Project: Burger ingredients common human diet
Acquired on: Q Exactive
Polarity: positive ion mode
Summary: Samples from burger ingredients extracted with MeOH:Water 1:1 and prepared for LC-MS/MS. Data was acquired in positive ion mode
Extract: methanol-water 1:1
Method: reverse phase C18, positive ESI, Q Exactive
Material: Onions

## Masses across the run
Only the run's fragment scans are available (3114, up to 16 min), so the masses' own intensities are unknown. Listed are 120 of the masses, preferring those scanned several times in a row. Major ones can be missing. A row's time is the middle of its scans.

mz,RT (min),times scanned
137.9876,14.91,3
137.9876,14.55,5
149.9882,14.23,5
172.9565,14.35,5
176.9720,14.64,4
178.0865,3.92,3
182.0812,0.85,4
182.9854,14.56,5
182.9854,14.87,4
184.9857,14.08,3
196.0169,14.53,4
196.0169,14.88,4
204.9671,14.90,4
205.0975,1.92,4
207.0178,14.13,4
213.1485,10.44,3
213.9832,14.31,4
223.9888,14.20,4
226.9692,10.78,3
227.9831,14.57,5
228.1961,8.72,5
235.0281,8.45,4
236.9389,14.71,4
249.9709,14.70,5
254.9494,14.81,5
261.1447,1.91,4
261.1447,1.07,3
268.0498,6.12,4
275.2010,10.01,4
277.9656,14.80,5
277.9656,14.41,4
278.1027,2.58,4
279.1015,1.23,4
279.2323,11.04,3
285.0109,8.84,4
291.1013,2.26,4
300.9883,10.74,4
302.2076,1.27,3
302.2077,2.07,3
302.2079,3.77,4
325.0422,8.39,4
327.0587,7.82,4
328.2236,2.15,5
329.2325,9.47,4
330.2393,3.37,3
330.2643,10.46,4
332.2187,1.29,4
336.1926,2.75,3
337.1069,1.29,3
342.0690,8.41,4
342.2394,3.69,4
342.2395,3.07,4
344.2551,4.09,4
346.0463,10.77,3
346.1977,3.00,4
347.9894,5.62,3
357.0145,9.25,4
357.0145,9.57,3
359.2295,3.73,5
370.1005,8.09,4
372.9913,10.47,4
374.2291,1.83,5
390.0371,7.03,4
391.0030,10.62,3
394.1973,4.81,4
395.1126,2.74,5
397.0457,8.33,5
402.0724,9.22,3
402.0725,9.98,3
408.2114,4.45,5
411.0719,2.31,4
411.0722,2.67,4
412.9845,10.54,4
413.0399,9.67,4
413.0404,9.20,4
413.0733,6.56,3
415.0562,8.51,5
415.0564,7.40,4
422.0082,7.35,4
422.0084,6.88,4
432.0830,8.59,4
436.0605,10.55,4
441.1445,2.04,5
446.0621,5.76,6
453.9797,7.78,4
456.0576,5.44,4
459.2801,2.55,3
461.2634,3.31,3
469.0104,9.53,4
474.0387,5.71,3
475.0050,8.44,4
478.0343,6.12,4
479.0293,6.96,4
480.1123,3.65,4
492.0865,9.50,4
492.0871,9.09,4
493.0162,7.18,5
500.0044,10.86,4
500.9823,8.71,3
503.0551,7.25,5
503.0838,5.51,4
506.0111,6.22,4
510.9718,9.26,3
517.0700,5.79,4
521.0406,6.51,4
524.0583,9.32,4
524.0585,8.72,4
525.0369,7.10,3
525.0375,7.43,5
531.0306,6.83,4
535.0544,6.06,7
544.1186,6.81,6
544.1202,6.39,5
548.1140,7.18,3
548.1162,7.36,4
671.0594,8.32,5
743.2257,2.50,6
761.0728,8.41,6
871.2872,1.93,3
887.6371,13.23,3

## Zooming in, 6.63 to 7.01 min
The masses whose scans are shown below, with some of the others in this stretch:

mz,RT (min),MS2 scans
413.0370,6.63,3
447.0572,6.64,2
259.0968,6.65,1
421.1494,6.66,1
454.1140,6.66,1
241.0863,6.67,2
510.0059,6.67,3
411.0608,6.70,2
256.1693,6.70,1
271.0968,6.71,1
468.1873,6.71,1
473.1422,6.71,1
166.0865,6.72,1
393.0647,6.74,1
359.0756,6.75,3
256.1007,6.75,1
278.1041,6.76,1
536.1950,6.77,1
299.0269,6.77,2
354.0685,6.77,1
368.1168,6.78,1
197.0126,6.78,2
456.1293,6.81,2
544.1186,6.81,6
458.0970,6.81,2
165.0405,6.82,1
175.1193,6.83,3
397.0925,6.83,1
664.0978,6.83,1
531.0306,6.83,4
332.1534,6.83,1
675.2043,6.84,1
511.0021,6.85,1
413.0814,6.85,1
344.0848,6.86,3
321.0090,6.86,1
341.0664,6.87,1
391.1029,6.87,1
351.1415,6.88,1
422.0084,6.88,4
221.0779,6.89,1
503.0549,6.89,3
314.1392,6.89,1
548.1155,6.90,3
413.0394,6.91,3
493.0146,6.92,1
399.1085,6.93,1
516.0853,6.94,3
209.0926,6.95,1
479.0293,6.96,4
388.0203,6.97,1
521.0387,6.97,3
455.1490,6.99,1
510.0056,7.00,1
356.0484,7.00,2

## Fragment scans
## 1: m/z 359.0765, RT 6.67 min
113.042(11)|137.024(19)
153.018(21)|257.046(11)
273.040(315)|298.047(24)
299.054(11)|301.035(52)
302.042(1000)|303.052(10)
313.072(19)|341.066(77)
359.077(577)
Ion formula C18H15O8+; adduct and structure open. Confidence 1.00. Likely class: Flavonoids.
Annotated peaks: 359.077: C18H15O8+ precursor; 341.066: C18H13O7+ (H2O lost); 302.042: C15H10O7+•; 301.035: C15H9O7+ (C3H6O lost); 273.040: C14H9O6+ (C4H6O2 lost)

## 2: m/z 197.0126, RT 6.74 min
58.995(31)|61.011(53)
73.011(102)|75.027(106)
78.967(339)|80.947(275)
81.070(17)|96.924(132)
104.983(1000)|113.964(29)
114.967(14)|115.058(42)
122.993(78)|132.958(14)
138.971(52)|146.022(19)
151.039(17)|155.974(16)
Ion formula probably C6H13OS3+. Confidence 0.87.
Candidates for C6H12OS3 [M+H]+, with the chance of each: C=CC[S+]([O-])C(CS)CS (in silico), p=0.09; CC=CSSSCC(C)O (in silico), p=0.03; none of these, p=0.88
Annotated peaks: 138.971: C3H7S3+ (C3H6O lost); 122.993: C3H7OS2+ (C3H6S lost); 115.058: C6H11S+ (H2OS2 lost); 104.983: C3H5S2+ (C3H8OS lost); 80.947: HOS2+; 78.967: CH3S2+; 75.027: C3H7S+; 73.011: C3H5S+; 61.011: C2H5S+

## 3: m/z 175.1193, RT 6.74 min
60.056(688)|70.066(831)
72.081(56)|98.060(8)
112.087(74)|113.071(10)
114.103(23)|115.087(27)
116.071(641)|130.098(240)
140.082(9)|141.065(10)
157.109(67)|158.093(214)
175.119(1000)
Putatively Arginine (C6H14N4O2, [M+H]+): N=C(N)NCCCC(N)C(=O)O. Class: Carboxylic acids and derivatives.
Annotated peaks: 175.119: C6H15N4O2+ precursor; 158.093: C6H12N3O2+ (NH3 lost); 157.109: C6H13N4O+ (H2O lost); 130.098: C5H12N3O+ (CH3NO lost); 116.071: C5H10NO2+ (piece *CCCC(N)C(=O)O); 115.087: C5H11N2O+ (CH4N2O lost); 114.103: C5H12N3+ (CH3NO2 lost); 113.071: C5H9N2O+ (CH6N2O lost); 112.087: C5H10N3+ (CH5NO2 lost); 72.081: C4H10N+; 70.066: C4H8N+

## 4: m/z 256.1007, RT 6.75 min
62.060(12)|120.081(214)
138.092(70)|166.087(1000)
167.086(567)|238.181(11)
By mass alone: 138.092 C8H12NO+, 120.081 C8H10N+. Commonly read as 120.081 (phenylalanine immonium), though other structures fit. No formula scored well. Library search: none.

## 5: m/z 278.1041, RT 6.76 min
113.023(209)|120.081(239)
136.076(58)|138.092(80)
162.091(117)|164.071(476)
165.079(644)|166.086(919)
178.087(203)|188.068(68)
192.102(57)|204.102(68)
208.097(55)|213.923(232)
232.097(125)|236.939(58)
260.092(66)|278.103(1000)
C14H16NO5+; most likely C14H15NO5 as [M+H]+. No structure assigned. Confidence 0.71.
Annotated peaks: 278.103: C14H16NO5+ precursor; 260.092: C14H14NO4+ (H2O lost); 232.097: C13H14NO3+ (CH2O2 lost); 208.097: C11H14NO3+ (C3H2O2 lost); 204.102: C12H14NO2+ (C2H2O3 lost); 192.102: C11H14NO2+ (C3H2O3 lost); 178.087: C10H12NO2+; 166.086: C9H12NO2+; 165.079: C9H11NO2+•; 164.071: C9H10NO2+; 162.091: C10H12NO+; 138.092: C8H12NO+; 136.076: C8H10NO+; 120.081: C8H10N+; 113.023: C5H5O3+

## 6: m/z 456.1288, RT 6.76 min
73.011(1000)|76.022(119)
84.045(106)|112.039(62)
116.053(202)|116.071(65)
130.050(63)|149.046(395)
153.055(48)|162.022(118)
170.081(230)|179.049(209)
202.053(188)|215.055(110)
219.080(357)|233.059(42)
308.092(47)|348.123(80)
C16H30N3O6S3+; most likely C16H29N3O6S3 as [M+H]+. No structure assigned. Confidence 0.80. Likely class: Carboxylic acids and derivatives.
Candidates for C16H29N3O6S3 [M+H]+, with the chance of each: CCCSSC(CC)SCC(NC(=O)CCC(N)C(=O)O)C(=O)NCC(=O)O (in silico), p=0.11; none of these, p=0.89
Annotated peaks: 202.053: C8H12NO3S+; 170.081: C8H12NO3+; 162.022: C5H8NO3S+; 153.055: C8H9O3+; 130.050: C5H8NO3+; 116.071: C5H10NO2+; 116.053: C5H10NS+; 112.039: C5H6NO2+; 84.045: C4H6NO+; 76.022: C2H6NS+; 73.011: C3H5S+

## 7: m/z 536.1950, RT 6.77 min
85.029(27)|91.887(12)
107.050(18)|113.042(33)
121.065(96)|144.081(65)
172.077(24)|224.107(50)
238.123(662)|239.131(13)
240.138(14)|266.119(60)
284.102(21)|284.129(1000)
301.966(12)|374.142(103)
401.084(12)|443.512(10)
Precursor loses C6H10O5 to 374.142. By mass alone: 144.081 C10H10N+, 121.065 C8H9O+. Formula candidates: C20H35NNaO14+ 0.32. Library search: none.

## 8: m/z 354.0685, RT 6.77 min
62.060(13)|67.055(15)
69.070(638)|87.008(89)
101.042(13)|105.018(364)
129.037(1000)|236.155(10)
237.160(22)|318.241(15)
By mass alone: 105.018 C3H5O4+, 87.008 C3H3O3+, 69.070 C5H9+. Formula candidates: C12H20NO7S2+ 0.17. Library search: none.

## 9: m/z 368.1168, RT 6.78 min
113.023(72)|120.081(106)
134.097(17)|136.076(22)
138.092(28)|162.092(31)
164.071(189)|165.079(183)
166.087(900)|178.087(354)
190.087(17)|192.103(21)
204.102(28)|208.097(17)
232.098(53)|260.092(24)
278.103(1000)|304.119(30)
Formula candidates: C17H22NO6S+ 0.86. Assuming C17H22NO6S+: fragments: 278.103 C14H16NO5+, 232.098 C13H14NO3+, 178.087 C10H12NO2+, 166.087 C9H12NO2+, 164.071 C9H10NO2+, 120.081 C8H10N+, 113.023 C5H5O3+. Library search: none.

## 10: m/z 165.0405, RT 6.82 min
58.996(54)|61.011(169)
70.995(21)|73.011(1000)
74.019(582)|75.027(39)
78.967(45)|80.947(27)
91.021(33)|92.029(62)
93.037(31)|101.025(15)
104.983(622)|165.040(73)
C6H13OS2+; most likely C6H12OS2 as [M+H]+. No structure assigned. Confidence 0.96. Likely class: Sulfenyl compounds.
Candidates for C6H12OS2 [M+H]+, with the chance of each: Allicin + 2H, CC=CS[S+]([O-])CCC, p=0.13; C=CCS(=S)OCCC, p=0.09; none of these, p=0.78
Annotated peaks: 165.040: C6H13OS2+ precursor; 104.983: C3H5S2+ (C3H8O lost); 78.967: CH3S2+ (C5H10O lost); 73.011: C3H5S+ (C3H8OS lost); 61.011: C2H5S+; 58.996: C2H3S+

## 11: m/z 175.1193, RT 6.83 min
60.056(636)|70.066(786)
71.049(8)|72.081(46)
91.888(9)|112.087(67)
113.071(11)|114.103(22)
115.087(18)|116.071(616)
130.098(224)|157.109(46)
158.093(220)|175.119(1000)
C6H14N4O2, seen as [M+H]+. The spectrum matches Arginine, N=C(N)NCCCC(N)C(=O)O (MSI level 2).
Annotated peaks: 175.119: C6H15N4O2+ precursor; 158.093: C6H12N3O2+ (NH3 lost); 157.109: C6H13N4O+ (H2O lost); 130.098: C5H12N3O+ (CH3NO lost); 116.071: C5H10NO2+ (piece *CCCC(N)C(=O)O); 115.087: C5H11N2O+ (CH4N2O lost); 114.103: C5H12N3+ (CH3NO2 lost); 113.071: C5H9N2O+ (CH6N2O lost); 112.087: C5H10N3+ (CH5NO2 lost); 72.081: C4H10N+; 70.066: C4H8N+

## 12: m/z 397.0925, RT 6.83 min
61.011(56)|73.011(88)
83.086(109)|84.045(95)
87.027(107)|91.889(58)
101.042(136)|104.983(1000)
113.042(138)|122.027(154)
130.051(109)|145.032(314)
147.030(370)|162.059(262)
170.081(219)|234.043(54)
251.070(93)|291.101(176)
By mass alone: 170.081 C8H12NO3+, 130.051 C5H8NO3+, 84.045 C4H6NO+, 83.086 C6H11+. No formula scored well. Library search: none.

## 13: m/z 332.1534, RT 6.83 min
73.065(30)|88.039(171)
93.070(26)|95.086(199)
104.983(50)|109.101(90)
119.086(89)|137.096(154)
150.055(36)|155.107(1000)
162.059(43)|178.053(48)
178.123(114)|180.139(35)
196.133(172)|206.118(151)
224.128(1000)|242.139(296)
Ion formula probably C15H26NO5S+. Confidence 0.64.
Annotated peaks: 242.139: C12H20NO4+ (C3H6OS lost); 224.128: C12H18NO3+; 206.118: C12H16NO2+; 196.133: C11H18NO2+; 178.123: C11H16NO+; 178.053: C6H12NO3S+; 162.059: C6H12NO2S+; 155.107: C9H15O2+; 137.096: C9H13O+; 119.086: C9H11+; 109.101: C8H13+; 104.983: C2HO5+; 95.086: C7H11+; 88.039: C3H6NO2+

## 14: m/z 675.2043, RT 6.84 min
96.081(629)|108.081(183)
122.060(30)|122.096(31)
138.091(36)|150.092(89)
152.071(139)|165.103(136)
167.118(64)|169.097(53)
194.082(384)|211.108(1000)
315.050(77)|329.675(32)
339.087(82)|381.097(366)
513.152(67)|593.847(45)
Formula candidates: C31H35N2O15+ 0.56. Assuming C31H35N2O15+: assigned product ions: 513.152 C25H25N2O10+, 381.097 C21H17O7+, 339.087 C19H15O6+, 315.050 C16H11O7+, 211.108 C10H15N2O3+, 194.082 C10H12NO3+, 169.097 C8H13N2O2+, 167.118 C9H15N2O+, 165.103 C9H13N2O+, 152.071 C8H10NO2+, 150.092 C9H12NO+, 108.081 C7H10N+, 96.081 C6H10N+. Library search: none.

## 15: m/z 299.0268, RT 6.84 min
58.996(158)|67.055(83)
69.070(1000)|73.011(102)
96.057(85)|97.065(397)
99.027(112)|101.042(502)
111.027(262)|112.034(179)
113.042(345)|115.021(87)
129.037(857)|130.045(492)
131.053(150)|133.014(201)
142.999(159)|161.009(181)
By mass alone: 97.065 C6H9O+, 69.070 C5H9+, 67.055 C5H7+. Formula candidates: C10H11N4O3S2+ 0.44. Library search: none.

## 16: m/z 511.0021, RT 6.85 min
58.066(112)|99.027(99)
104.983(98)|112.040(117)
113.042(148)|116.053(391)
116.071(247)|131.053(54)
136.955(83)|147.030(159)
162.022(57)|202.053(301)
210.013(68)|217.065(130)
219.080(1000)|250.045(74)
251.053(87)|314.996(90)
By mass alone: 116.071 C5H10NO2+, 112.040 C5H6NO2+, 58.066 C3H8N+. No formula scored well. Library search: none.

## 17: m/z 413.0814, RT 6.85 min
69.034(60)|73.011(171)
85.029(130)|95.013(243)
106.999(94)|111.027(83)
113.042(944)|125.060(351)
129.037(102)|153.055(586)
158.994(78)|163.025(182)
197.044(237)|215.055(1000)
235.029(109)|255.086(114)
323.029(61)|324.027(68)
By mass alone: 153.055 C8H9O3+, 125.060 C7H9O2+, 95.013 C5H3O2+, 85.029 C4H5O2+, 69.034 C4H5O+. No formula scored well. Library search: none.

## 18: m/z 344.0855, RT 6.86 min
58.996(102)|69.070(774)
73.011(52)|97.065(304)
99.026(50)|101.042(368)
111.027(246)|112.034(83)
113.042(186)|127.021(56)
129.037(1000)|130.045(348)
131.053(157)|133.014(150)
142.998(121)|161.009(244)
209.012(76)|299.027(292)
Precursor loses C2H7N to 299.027. Formula candidates: C20H14N3OS+ 0.58. If right, neutral C20H13N3OS, [M+H]+. Assuming C20H14N3OS+: fragments: 127.021 C6H7OS+, 111.027 C6H7S+, 73.011 C3H5S+, 58.996 C2H3S+. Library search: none.

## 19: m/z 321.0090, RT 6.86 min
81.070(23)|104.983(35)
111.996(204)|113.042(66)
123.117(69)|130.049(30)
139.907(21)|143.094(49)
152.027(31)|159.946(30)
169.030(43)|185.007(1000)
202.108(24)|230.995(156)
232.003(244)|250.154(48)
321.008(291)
No formula scored well. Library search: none.

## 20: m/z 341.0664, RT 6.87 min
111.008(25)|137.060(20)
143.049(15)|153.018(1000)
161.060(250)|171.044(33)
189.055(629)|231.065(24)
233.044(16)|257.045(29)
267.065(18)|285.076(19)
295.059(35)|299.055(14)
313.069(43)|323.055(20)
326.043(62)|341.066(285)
Ion formula C18H13O7+; adduct and structure open. Confidence 1.00.
Annotated peaks: 341.066: C18H13O7+ precursor; 189.055: C11H9O3+; 161.060: C10H9O2+; 153.018: C7H5O4+

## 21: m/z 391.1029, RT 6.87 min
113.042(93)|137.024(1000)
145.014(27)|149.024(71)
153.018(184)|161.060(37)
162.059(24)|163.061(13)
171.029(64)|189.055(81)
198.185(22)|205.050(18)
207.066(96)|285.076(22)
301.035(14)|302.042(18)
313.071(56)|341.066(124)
C19H19O9+; most likely C19H18O9 as [M+H]+. No structure assigned. Confidence 0.91.
Candidates for C19H18O9 [M+H]+, with the chance of each: COC1(c2ccc(O)c(O)c2)Oc2cc(O)cc(O)c2C(=O)C1(O)CC(C)=O (in silico), p=0.12; none of these, p=0.88
Annotated peaks: 341.066: C18H13O7+; 313.071: C17H13O6+ (C2H6O3 lost); 207.066: C11H11O4+; 189.055: C11H9O3+; 171.029: C7H7O5+; 153.018: C7H5O4+; 149.024: C8H5O3+; 137.024: C7H5O3+

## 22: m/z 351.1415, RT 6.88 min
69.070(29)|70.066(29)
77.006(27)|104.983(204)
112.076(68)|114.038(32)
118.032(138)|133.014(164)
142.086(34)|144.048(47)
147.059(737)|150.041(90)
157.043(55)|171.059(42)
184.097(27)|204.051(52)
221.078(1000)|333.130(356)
Precursor loses H2O to 333.130. By mass alone: 112.076 C6H10NO+. Formula candidates: C14H27N2O4S2+ 0.22. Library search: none.

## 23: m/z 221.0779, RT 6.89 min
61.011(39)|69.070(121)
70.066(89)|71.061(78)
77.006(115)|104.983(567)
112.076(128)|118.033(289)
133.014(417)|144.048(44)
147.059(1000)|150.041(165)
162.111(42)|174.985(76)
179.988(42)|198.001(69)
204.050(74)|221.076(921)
Formula candidates: C8H17N2OS2+ 0.71. If right, neutral C8H16N2OS2, [M+H]+. Assuming C8H17N2OS2+: assigned ions: 150.041 C5H12NS2+, 147.059 C5H11N2OS+, 144.048 C6H10NOS+, 133.014 C5H9S2+, 118.033 C4H8NOS+, 112.076 C6H10NO+, 104.983 C3H5S2+, 77.006 C2H5OS+, 71.061 C3H7N2+, 70.066 C4H8N+, 69.070 C5H9+. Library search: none.

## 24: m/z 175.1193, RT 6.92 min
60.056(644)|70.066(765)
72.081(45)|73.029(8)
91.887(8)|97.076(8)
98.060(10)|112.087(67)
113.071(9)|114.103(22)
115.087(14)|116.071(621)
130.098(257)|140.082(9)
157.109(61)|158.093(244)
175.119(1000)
[M+H]+, C6H14N4O2, N=C(N)NCCCC(N)C(=O)O, Arginine [level 2]. Belongs to Organic acids and derivatives / Carboxylic acids and derivatives.
Annotated peaks: 175.119: C6H15N4O2+ precursor; 158.093: C6H12N3O2+ (NH3 lost); 157.109: C6H13N4O+ (H2O lost); 130.098: C5H12N3O+ (CH3NO lost); 116.071: C5H10NO2+ (piece *CCCC(N)C(=O)O); 115.087: C5H11N2O+ (CH4N2O lost); 114.103: C5H12N3+ (CH3NO2 lost); 113.071: C5H9N2O+ (CH6N2O lost); 112.087: C5H10N3+ (CH5NO2 lost); 72.081: C4H10N+; 70.066: C4H8N+

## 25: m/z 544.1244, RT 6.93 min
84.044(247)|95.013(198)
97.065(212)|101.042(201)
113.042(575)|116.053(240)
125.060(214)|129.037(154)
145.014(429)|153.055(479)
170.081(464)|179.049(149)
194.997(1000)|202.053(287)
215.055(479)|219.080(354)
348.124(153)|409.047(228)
By mass alone: 170.081 C8H12NO3+, 153.055 C8H9O3+, 125.060 C7H9O2+, 97.065 C6H9O+, 95.013 C5H3O2+, 84.044 C4H6NO+. Commonly read as 84.044 (glutamate or glutamine fragment), though other structures fit. No formula scored well. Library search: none.

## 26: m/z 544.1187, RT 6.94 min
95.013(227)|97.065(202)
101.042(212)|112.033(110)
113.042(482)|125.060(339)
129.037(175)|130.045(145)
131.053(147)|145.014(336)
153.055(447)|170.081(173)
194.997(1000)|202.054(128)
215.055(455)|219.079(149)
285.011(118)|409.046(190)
By mass alone: 170.081 C8H12NO3+, 153.055 C8H9O3+, 125.060 C7H9O2+, 97.065 C6H9O+, 95.013 C5H3O2+. No formula scored well. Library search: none.

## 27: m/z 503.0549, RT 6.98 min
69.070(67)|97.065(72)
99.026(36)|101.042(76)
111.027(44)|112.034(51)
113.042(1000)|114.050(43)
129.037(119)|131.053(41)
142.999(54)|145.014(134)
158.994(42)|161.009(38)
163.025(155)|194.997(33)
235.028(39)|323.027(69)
By mass alone: 97.065 C6H9O+, 69.070 C5H9+. No formula scored well. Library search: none.

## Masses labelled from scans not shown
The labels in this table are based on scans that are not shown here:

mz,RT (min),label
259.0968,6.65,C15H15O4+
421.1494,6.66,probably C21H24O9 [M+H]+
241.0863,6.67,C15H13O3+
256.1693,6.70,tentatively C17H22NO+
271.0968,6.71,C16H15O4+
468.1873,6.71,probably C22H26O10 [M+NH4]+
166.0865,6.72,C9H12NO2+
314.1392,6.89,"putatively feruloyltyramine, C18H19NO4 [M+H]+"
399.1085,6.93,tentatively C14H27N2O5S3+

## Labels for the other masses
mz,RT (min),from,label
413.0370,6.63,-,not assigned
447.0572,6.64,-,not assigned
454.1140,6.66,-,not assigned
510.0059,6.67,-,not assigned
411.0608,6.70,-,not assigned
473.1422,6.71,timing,probably [M+Na]+ of the molecule that gives 468.1873 (C22H26O10)
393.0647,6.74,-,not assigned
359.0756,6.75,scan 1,C18H15O8+
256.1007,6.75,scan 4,not assigned
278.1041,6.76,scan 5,probably C14H15NO5 [M+H]+
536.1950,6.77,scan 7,not assigned
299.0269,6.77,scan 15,not assigned
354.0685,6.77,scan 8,not assigned
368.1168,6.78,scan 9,not assigned
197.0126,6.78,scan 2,tentatively C6H13OS3+
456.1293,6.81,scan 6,probably C16H29N3O6S3 [M+H]+
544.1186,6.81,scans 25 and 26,not assigned
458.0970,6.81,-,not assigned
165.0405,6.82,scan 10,probably C6H12OS2 [M+H]+
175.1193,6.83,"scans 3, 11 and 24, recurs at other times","putatively Arginine, C6H14N4O2 [M+H]+ (perhaps background, or a peak's tail)"
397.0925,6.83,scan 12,not assigned
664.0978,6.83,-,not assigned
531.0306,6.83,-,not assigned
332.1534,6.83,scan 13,tentatively C15H26NO5S+
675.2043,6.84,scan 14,not assigned
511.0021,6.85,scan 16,not assigned
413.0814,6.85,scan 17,not assigned
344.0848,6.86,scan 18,not assigned
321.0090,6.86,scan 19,not assigned
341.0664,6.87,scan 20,C18H13O7+
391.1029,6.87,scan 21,probably C19H18O9 [M+H]+
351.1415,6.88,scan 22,not assigned
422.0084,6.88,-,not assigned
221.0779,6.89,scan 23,not assigned
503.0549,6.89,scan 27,not assigned
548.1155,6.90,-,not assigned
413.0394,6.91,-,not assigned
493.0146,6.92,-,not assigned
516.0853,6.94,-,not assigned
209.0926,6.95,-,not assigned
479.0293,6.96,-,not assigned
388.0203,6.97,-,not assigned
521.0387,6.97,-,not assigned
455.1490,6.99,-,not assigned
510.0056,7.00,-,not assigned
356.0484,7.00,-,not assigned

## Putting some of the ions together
- At 6.71 min, 2 masses probably come from one molecule, C22H26O10: 468.1873 [M+NH4]+ and 473.1422 [M+Na]+.